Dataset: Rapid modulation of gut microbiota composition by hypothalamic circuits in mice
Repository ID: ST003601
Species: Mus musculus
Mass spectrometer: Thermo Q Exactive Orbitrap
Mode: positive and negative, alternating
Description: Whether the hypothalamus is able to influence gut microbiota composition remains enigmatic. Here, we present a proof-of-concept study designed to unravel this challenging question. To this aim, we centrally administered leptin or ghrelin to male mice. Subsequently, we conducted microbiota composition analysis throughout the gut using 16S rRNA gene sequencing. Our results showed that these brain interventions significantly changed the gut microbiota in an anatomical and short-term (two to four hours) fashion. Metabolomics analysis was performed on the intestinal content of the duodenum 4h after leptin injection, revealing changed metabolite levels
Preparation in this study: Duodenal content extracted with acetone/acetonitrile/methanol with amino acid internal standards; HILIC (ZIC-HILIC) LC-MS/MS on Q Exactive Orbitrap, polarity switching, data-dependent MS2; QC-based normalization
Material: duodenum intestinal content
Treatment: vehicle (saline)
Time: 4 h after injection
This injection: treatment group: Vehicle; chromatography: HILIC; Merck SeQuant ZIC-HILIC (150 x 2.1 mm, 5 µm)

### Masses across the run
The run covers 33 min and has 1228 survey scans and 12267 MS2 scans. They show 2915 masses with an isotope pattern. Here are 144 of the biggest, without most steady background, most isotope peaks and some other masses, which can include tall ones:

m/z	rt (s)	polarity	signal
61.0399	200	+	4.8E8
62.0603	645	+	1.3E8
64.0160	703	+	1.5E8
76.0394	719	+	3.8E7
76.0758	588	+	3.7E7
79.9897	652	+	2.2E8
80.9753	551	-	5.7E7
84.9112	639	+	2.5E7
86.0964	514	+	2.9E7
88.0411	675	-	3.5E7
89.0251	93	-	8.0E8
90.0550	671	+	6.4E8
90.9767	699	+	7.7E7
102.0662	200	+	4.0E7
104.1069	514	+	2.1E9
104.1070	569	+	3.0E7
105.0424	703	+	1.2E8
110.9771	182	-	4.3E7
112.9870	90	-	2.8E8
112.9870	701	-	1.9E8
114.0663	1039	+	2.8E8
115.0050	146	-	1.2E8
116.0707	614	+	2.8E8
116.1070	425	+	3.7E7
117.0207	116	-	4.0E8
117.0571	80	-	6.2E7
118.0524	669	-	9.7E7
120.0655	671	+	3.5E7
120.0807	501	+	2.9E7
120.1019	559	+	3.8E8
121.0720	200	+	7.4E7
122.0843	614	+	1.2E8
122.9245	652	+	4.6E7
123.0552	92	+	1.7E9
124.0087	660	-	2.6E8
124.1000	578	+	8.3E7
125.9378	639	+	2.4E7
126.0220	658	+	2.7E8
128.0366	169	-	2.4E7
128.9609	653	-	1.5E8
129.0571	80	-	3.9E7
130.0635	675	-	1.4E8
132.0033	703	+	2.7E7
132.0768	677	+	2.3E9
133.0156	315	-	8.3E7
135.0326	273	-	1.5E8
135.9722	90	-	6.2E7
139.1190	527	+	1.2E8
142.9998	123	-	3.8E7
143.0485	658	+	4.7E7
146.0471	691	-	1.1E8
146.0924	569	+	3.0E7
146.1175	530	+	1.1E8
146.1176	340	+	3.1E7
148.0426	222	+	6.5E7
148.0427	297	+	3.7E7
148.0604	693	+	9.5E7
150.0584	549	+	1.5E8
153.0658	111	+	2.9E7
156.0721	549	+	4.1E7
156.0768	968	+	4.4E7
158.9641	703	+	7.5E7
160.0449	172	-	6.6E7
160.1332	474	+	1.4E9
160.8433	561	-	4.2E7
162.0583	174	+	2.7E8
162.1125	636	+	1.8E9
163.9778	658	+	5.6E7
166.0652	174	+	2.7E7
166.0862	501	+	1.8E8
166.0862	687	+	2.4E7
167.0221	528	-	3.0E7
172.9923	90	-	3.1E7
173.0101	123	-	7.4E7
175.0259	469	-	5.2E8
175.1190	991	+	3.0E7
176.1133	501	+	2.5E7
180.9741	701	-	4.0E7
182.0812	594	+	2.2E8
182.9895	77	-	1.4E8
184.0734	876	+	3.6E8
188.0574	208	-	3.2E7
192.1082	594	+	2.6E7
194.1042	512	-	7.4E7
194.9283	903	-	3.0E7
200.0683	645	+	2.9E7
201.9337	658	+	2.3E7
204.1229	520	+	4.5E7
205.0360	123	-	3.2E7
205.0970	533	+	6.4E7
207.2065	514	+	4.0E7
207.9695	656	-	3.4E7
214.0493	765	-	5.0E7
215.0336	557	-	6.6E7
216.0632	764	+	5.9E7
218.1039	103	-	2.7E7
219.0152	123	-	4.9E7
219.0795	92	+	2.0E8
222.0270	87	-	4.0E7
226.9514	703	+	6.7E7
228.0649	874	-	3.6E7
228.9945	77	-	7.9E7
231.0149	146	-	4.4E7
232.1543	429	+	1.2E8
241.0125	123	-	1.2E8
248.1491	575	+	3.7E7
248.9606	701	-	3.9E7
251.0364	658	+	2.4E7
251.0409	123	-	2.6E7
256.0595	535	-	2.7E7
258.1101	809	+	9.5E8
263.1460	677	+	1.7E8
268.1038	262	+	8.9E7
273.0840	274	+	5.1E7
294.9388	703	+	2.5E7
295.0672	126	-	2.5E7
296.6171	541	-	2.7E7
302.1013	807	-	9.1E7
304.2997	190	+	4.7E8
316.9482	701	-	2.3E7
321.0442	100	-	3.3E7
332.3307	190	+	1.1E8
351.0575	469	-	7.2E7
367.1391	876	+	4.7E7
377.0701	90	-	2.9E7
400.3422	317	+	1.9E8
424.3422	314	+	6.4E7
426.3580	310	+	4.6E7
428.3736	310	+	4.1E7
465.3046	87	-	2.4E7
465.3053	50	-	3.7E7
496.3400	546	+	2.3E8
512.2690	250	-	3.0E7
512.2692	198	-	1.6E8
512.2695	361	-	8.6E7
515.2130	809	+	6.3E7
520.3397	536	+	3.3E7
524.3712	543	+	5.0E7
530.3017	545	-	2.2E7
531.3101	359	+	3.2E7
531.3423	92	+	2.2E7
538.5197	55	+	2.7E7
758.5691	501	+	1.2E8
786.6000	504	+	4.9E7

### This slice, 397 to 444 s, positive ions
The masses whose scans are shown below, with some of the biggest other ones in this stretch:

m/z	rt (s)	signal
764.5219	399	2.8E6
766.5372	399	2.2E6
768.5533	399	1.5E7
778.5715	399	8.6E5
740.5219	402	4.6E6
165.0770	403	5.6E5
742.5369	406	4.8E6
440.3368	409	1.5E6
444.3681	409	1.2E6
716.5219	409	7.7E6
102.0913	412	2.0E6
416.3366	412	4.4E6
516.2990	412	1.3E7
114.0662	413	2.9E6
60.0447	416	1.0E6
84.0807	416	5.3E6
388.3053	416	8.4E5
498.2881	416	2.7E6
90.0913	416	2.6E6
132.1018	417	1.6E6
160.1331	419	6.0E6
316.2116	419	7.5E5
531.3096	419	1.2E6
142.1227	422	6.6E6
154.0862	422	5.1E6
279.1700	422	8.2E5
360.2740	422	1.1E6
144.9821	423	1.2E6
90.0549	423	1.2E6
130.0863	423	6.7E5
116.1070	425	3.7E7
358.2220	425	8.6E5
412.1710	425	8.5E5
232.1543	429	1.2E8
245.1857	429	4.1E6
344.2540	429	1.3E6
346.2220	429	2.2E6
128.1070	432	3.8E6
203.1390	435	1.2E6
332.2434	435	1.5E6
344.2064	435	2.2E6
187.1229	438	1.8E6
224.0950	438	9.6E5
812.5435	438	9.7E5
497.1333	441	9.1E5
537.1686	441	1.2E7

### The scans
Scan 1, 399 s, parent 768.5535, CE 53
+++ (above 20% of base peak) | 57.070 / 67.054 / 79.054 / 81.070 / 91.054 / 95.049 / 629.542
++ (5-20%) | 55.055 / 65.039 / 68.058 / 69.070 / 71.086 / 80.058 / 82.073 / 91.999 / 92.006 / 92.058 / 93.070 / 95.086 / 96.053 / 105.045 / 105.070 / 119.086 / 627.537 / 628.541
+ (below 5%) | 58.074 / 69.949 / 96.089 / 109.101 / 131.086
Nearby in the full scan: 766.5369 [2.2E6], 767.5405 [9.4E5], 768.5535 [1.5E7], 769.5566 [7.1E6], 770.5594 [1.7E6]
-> Fragments with one fitting formula: 119.086 C9H11+, 105.070 C8H9+, 105.045 C6H5N2+, 95.086 C7H11+, 95.049 C6H7O+, 93.070 C7H9+, 91.054 C7H7+, 81.070 C6H9+, 79.054 C6H7+, 71.086 C5H11+, 69.070 C5H9+, 67.054 C5H7+, 65.039 C5H5+, 57.070 C4H9+, 55.055 C4H7+. Often a marker: 91.054 (benzyl or tropylium); isomers are possible. No confident formula. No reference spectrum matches.

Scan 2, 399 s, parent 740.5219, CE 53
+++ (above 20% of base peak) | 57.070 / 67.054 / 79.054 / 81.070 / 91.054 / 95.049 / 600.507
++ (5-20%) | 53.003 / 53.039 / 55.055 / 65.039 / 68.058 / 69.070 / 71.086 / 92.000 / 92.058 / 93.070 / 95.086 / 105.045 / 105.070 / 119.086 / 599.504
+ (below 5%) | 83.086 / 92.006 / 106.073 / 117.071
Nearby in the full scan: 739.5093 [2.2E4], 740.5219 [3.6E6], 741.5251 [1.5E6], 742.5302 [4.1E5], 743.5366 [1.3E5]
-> Ion formula C41H75NO8P+; adduct and structure open. Class: Glycerophospholipids.
Assigned peaks:
  599.504 C39H67O4+
  119.086 C9H11+
  117.071 C9H9+
  105.070 C8H9+
  95.086 C7H11+
  95.049 C6H7O+
  93.070 C7H9+
  91.054 C7H7+
  83.086 C6H11+
  81.070 C6H9+
  79.054 C6H7+
  71.086 C5H11+
  69.070 C5H9+
  67.054 C5H7+
  65.039 C5H5+
  57.070 C4H9+
  55.055 C4H7+
  53.039 C4H5+
  53.003 C3HO+

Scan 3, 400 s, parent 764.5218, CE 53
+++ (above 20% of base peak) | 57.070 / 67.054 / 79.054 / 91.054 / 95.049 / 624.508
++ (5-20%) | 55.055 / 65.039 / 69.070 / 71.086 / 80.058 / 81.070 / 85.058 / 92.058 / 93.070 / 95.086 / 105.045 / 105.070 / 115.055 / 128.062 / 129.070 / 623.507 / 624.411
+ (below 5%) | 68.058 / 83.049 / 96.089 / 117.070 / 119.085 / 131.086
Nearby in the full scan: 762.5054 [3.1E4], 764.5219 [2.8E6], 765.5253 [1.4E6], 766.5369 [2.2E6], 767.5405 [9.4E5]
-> Tentative composition C43H75NO8P+.
Assigned peaks:
  131.086 C10H11+
  129.070 C10H9+
  119.085 C9H11+
  117.070 C9H9+
  115.055 C9H7+
  105.070 C8H9+
  95.086 C7H11+
  95.049 C6H7O+
  93.070 C7H9+
  91.054 C7H7+
  83.049 C5H7O+
  81.070 C6H9+
  79.054 C6H7+
  71.086 C5H11+
  69.070 C5H9+
  67.054 C5H7+
  65.039 C5H5+
  57.070 C4H9+
  55.055 C4H7+

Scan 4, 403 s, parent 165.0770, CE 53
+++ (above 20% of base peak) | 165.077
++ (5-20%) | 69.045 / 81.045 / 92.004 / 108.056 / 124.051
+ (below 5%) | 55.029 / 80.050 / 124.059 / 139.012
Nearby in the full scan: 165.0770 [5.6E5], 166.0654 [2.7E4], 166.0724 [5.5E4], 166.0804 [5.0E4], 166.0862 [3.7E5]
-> Ion formula C7H9N4O+; adduct and structure open.
Assigned peaks:
  165.077 C7H9N4O+ precursor
  124.051 C5H6N3O+ (C2H3N lost)
  108.056 C5H6N3+ (C2H3NO lost)
  81.045 C4H5N2+ (C3H4N2O lost)
  80.050 C5H6N+ (C2H3N3O lost)
  69.045 C3H5N2+ (C4H4N2O lost)
  55.029 C2H3N2+

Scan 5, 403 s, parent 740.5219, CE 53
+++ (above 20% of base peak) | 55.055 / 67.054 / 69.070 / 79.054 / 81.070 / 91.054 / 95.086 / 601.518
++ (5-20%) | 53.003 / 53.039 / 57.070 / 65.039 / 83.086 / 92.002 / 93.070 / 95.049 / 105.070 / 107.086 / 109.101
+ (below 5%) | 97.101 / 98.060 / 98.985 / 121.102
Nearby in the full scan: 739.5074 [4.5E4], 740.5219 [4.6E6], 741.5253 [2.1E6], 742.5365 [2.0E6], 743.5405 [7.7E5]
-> Tentative composition C41H75NO8P+.
Assigned peaks:
  601.518 C39H69O4+
  121.102 C9H13+
  109.101 C8H13+
  107.086 C8H11+
  105.070 C8H9+
  98.985 H4O4P+
  98.060 C5H8NO+
  97.101 C7H13+
  95.086 C7H11+
  95.049 C6H7O+
  93.070 C7H9+
  91.054 C7H7+
  83.086 C6H11+
  81.070 C6H9+
  79.054 C6H7+
  69.070 C5H9+
  67.054 C5H7+
  65.039 C5H5+
  57.070 C4H9+
  55.055 C4H7+
  53.039 C4H5+
  53.003 C3HO+

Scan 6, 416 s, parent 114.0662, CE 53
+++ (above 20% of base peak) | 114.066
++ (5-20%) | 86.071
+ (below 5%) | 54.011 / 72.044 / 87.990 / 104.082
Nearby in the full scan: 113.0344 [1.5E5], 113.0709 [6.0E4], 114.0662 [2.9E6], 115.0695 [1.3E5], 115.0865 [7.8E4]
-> C4H8N3O+; most likely C4H7N3O as [M+H]+. No structure assigned.
Assigned peaks:
  114.066 C4H8N3O+ precursor
  86.071 C3H8N3+ (CO lost)
  72.044 C3H6NO+ (CH2N2 lost)
Ranked candidates for C4H7N3O [M+H]+:
  Creatinine, Cn1cc(O)nc1N, p=0.29
  not listed, p=0.71

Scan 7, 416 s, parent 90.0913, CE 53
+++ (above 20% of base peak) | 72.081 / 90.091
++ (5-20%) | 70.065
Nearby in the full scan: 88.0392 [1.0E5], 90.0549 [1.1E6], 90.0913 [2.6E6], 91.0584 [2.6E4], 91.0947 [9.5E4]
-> Likely Dimethylethanolamine, CN(C)CCO (C4H11NO, [M+H]+). Class: Organonitrogen compounds.
Assigned peaks:
  90.091 C4H12NO+ precursor
  72.081 C4H10N+ (H2O lost)
Ranked candidates for C4H11NO [M+H]+:
  Dimethylethanolamine, CN(C)CCO, p=0.77
  not listed, p=0.23

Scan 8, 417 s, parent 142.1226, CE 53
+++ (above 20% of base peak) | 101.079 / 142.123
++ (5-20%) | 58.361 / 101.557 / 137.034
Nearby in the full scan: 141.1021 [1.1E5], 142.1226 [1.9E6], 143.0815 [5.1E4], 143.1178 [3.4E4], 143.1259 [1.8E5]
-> Ion formula C8H16NO+; adduct and structure open. A better scan would help confirm this.

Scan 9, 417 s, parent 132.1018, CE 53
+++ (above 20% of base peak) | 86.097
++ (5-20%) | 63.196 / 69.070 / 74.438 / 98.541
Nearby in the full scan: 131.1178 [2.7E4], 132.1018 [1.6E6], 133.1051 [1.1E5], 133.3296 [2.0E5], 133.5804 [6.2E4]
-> Tentatively Isoleucine, CCC(C)C(N)C(=O)O or a related isomer (C6H13NO2, [M+H]+).
Assigned peaks:
  86.097 C5H12N+ (CH2O2 lost)
  69.070 C5H9+ (CH5NO2 lost)
Ranked candidates for C6H13NO2 [M+H]+:
  Isoleucine, CCC(C)C(N)C(=O)O, p=0.26
  Leucine, CC(C)CC(N)C(=O)O, p=0.09
  Norleucine, CCCCC(N)C(=O)O, p=0.03
  not listed, p=0.62

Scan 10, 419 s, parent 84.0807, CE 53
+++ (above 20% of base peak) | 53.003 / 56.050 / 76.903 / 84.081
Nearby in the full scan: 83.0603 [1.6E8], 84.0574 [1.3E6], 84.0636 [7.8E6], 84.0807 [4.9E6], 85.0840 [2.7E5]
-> Ion formula C5H10N+; adduct and structure open. The spectrum may be mixed.

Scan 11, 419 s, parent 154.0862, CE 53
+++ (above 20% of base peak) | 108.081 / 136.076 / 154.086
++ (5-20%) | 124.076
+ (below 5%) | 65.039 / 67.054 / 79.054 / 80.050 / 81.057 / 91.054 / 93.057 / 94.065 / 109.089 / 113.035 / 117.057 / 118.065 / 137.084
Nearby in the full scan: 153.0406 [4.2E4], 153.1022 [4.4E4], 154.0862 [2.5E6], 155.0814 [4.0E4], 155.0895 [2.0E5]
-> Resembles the [M+H]+ spectrum of 4-Aminophenylacetic acid (Nc1ccc(CC(=O)O)cc1, m/z 152.0706); the precursor differs by +H2. Ion C8H12NO2+, neutral C8H11NO2. The scaffold is a hypothesis.
Assigned peaks:
  154.086 C8H12NO2+ precursor
  136.076 C8H10NO+ (H2O lost)
  124.076 C7H10NO+ (CH2O lost)
  108.081 C7H10N+ (CH2O2 lost)
  94.065 C6H8N+ (C2H4O2 lost)
  80.050 C5H6N+ (C3H6O2 lost)
  79.054 C6H7+ (C2H5NO2 lost)
  67.054 C5H7+ (C3H5NO2 lost)
  65.039 C5H5+ (C3H7NO2 lost)

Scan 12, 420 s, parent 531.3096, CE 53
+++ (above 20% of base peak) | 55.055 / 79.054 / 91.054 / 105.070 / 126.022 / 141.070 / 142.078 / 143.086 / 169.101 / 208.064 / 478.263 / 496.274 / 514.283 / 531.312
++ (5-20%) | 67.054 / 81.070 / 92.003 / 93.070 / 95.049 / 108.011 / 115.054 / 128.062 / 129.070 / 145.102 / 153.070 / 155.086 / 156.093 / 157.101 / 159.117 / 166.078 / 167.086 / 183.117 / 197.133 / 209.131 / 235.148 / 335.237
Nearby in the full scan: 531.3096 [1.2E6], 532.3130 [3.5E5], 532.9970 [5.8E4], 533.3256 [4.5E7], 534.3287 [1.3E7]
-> Tentatively CC(CCC(=O)NCCS(=O)(=O)O)C1CCC2C3C(O)CC4CC(O)CCC4(C)C3CC(=O)C12C or a related isomer (C26H43NO7S, [M+NH4]+).
Assigned peaks:
  531.312 C26H47N2O7S+ precursor
  514.283 C26H44NO7S+ (NH3 lost)
  496.274 C26H42NO6S+ (H2O + NH3 lost)
  478.263 C26H40NO5S+ (2 H2O + NH3 lost)
  209.131 C8H21N2O2S+
  208.064 C7H14NO4S+
  197.133 C15H17+
  183.117 C14H15+
  169.101 C13H13+
  159.117 C12H15+
  157.101 C12H13+
  156.093 C12H12+•
  155.086 C12H11+
  145.102 C11H13+
  143.086 C11H11+
  142.078 C11H10+•
  141.070 C11H9+
  129.070 C10H9+
  128.062 C10H8+•
  126.022 C2H8NO3S+
  115.054 C9H7+
  108.011 C2H6NO2S+
  105.070 C8H9+
  95.049 C6H7O+
  93.070 C7H9+
  91.054 C7H7+
  81.070 C6H9+
  79.054 C6H7+
  67.054 C5H7+
  55.055 C4H7+

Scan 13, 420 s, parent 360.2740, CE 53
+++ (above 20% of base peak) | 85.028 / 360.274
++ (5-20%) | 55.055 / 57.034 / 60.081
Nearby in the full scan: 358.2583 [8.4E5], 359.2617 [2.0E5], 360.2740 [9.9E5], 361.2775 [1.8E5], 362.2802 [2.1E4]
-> CAR 12:0;O, C19H37NO5, [M+H]+; acylcarnitine by its class-specific fragments. Only the carbons, unsaturation and extra oxygens of the chain are known.
Assigned peaks:
  360.274 C19H38NO5+ precursor
  85.028 C4H5O2+
  60.081 C3H10N+
  57.034 C3H5O+
  55.055 C4H7+

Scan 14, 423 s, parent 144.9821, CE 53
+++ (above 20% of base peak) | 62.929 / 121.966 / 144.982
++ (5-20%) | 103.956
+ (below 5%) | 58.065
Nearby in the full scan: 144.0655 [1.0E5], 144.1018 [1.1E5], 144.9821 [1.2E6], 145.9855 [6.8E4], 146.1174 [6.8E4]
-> Likely inorganic or metal-containing ion.

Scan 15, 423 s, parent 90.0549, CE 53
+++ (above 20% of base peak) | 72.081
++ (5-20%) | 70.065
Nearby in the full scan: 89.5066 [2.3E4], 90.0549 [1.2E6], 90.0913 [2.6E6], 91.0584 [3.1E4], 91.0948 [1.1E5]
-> Ion formula C3H8NO2+; adduct and structure open. Much of the strong signal is not assigned to this ion. The spectrum may be mixed.

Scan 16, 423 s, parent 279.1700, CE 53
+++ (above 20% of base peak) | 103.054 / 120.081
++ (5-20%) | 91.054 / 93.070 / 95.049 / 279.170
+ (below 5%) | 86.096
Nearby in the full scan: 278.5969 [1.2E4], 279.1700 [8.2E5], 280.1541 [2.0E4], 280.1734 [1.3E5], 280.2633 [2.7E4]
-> Tentatively 2-[[(2S)-2-amino-3-phenylpropanoyl]amino]hexanoic acid, CCCCC(NC(=O)C(N)Cc1ccccc1)C(=O)O or a related isomer (C15H22N2O3, [M+H]+). Class: Carboxylic acids and derivatives.
Assigned peaks:
  279.170 C15H23N2O3+ precursor
  120.081 C8H10N+
  103.054 C8H7+
  95.049 C6H7O+
  93.070 C7H9+
  91.054 C7H7+
  86.096 C5H12N+

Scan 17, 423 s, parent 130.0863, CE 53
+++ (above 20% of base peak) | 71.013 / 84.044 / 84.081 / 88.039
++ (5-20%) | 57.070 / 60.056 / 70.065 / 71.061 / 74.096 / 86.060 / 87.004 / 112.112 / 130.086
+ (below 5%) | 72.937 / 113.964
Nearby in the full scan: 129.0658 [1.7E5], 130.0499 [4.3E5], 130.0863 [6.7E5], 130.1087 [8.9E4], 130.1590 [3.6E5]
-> C6H12NO2+; most likely C6H11NO2 as [M+H]+. No structure assigned. The spectrum may be mixed.
Assigned peaks:
  130.086 C6H12NO2+ precursor
  88.039 C3H6NO2+ (C3H6 lost)
  86.060 C4H8NO+ (C2H4O lost)
  84.081 C5H10N+ (CH2O2 lost)
  84.044 C4H6NO+ (C2H6O lost)
  74.096 C4H12N+ (C2O2 lost)
  71.013 C3H3O2+ (C3H9N lost)
  70.065 C4H8N+ (C2H4O2 lost)
  57.070 C4H9+ (C2H3NO2 lost)
Ranked candidates for C6H11NO2 [M+H]+:
  2-imino-4-methylpentanoic acid, CC(C)CC(=N)C(=O)O, p=0.04
  3-oxo-N-propan-2-ylpropanamide, CC(C)NC(=O)CC=O, p=0.04
  3-(propylamino)prop-2-enoic acid, CCCNC=CC(=O)O, p=0.04
  not listed, p=0.88

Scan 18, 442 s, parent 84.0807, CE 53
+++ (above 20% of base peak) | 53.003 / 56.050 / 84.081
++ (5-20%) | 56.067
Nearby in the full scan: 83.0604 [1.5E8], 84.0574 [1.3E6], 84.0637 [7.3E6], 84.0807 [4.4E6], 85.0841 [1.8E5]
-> C5H10N+; most likely C5H9N as [M+H]+. No structure assigned. The spectrum may be mixed.
Assigned peaks:
  84.081 C5H10N+ precursor
  56.050 C3H6N+ (C2H4 lost)
Ranked candidates for C5H9N [M+H]+:
  Pentanenitrile, CCCCC#N, p=0.17
  not listed, p=0.83

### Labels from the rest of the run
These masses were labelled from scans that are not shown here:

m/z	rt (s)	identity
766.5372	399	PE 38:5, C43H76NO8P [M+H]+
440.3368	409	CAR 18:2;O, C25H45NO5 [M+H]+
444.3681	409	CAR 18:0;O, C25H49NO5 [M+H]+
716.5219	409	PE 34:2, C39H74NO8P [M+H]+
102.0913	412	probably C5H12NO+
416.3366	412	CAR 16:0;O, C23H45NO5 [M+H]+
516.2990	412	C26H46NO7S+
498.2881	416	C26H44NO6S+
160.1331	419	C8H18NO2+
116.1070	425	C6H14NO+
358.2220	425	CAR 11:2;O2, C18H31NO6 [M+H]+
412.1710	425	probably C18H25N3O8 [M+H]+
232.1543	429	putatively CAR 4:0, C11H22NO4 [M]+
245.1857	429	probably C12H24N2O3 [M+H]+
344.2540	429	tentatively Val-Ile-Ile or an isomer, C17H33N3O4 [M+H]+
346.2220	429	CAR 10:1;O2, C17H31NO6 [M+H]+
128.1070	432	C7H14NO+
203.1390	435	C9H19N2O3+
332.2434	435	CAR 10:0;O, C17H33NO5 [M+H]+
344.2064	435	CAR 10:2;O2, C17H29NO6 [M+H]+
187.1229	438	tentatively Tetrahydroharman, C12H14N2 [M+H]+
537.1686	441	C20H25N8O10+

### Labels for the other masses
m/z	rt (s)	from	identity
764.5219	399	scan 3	tentatively C43H75NO8P+
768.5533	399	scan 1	no label
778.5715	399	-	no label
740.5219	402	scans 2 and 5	C41H75NO8P+
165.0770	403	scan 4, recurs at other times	C7H9N4O+ (perhaps background, or a peak's tail)
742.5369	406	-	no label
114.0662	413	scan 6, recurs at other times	probably C4H7N3O [M+H]+ (perhaps background, or a peak's tail)
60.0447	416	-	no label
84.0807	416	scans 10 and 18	probably C5H9N [M+H]+ (the spectrum may be mixed)
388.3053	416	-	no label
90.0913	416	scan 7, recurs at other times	likely Dimethylethanolamine, C4H11NO [M+H]+ (perhaps background, or a peak's tail)
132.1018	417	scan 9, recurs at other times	tentatively Isoleucine or an isomer, C6H13NO2 [M+H]+ (perhaps background, or a peak's tail)
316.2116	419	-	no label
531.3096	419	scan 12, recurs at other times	tentatively CC(CCC(=O)NCCS(=O)(=O)O)C1CCC2C3C(O)CC4CC(O)CCC4(C)C3CC(=O)C12C or an isomer, C26H43NO7S [M+NH4]+ (perhaps background, or a peak's tail)
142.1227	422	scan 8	probably C8H16NO+
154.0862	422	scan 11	probably C8H11NO2 [M+H]+
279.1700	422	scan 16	tentatively 2-[[(2S)-2-amino-3-phenylpropanoyl]amino]hexanoic acid or an isomer, C15H22N2O3 [M+H]+
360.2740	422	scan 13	CAR 12:0;O, C19H37NO5 [M+H]+
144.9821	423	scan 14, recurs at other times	probably an inorganic or metal-containing ion (perhaps background, or a peak's tail)
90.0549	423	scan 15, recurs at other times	probably C3H8NO2+ (the spectrum may be mixed) (perhaps background, or a peak's tail)
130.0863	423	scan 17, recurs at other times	probably C6H11NO2 [M+H]+ (the spectrum may be mixed) (perhaps background, or a peak's tail)
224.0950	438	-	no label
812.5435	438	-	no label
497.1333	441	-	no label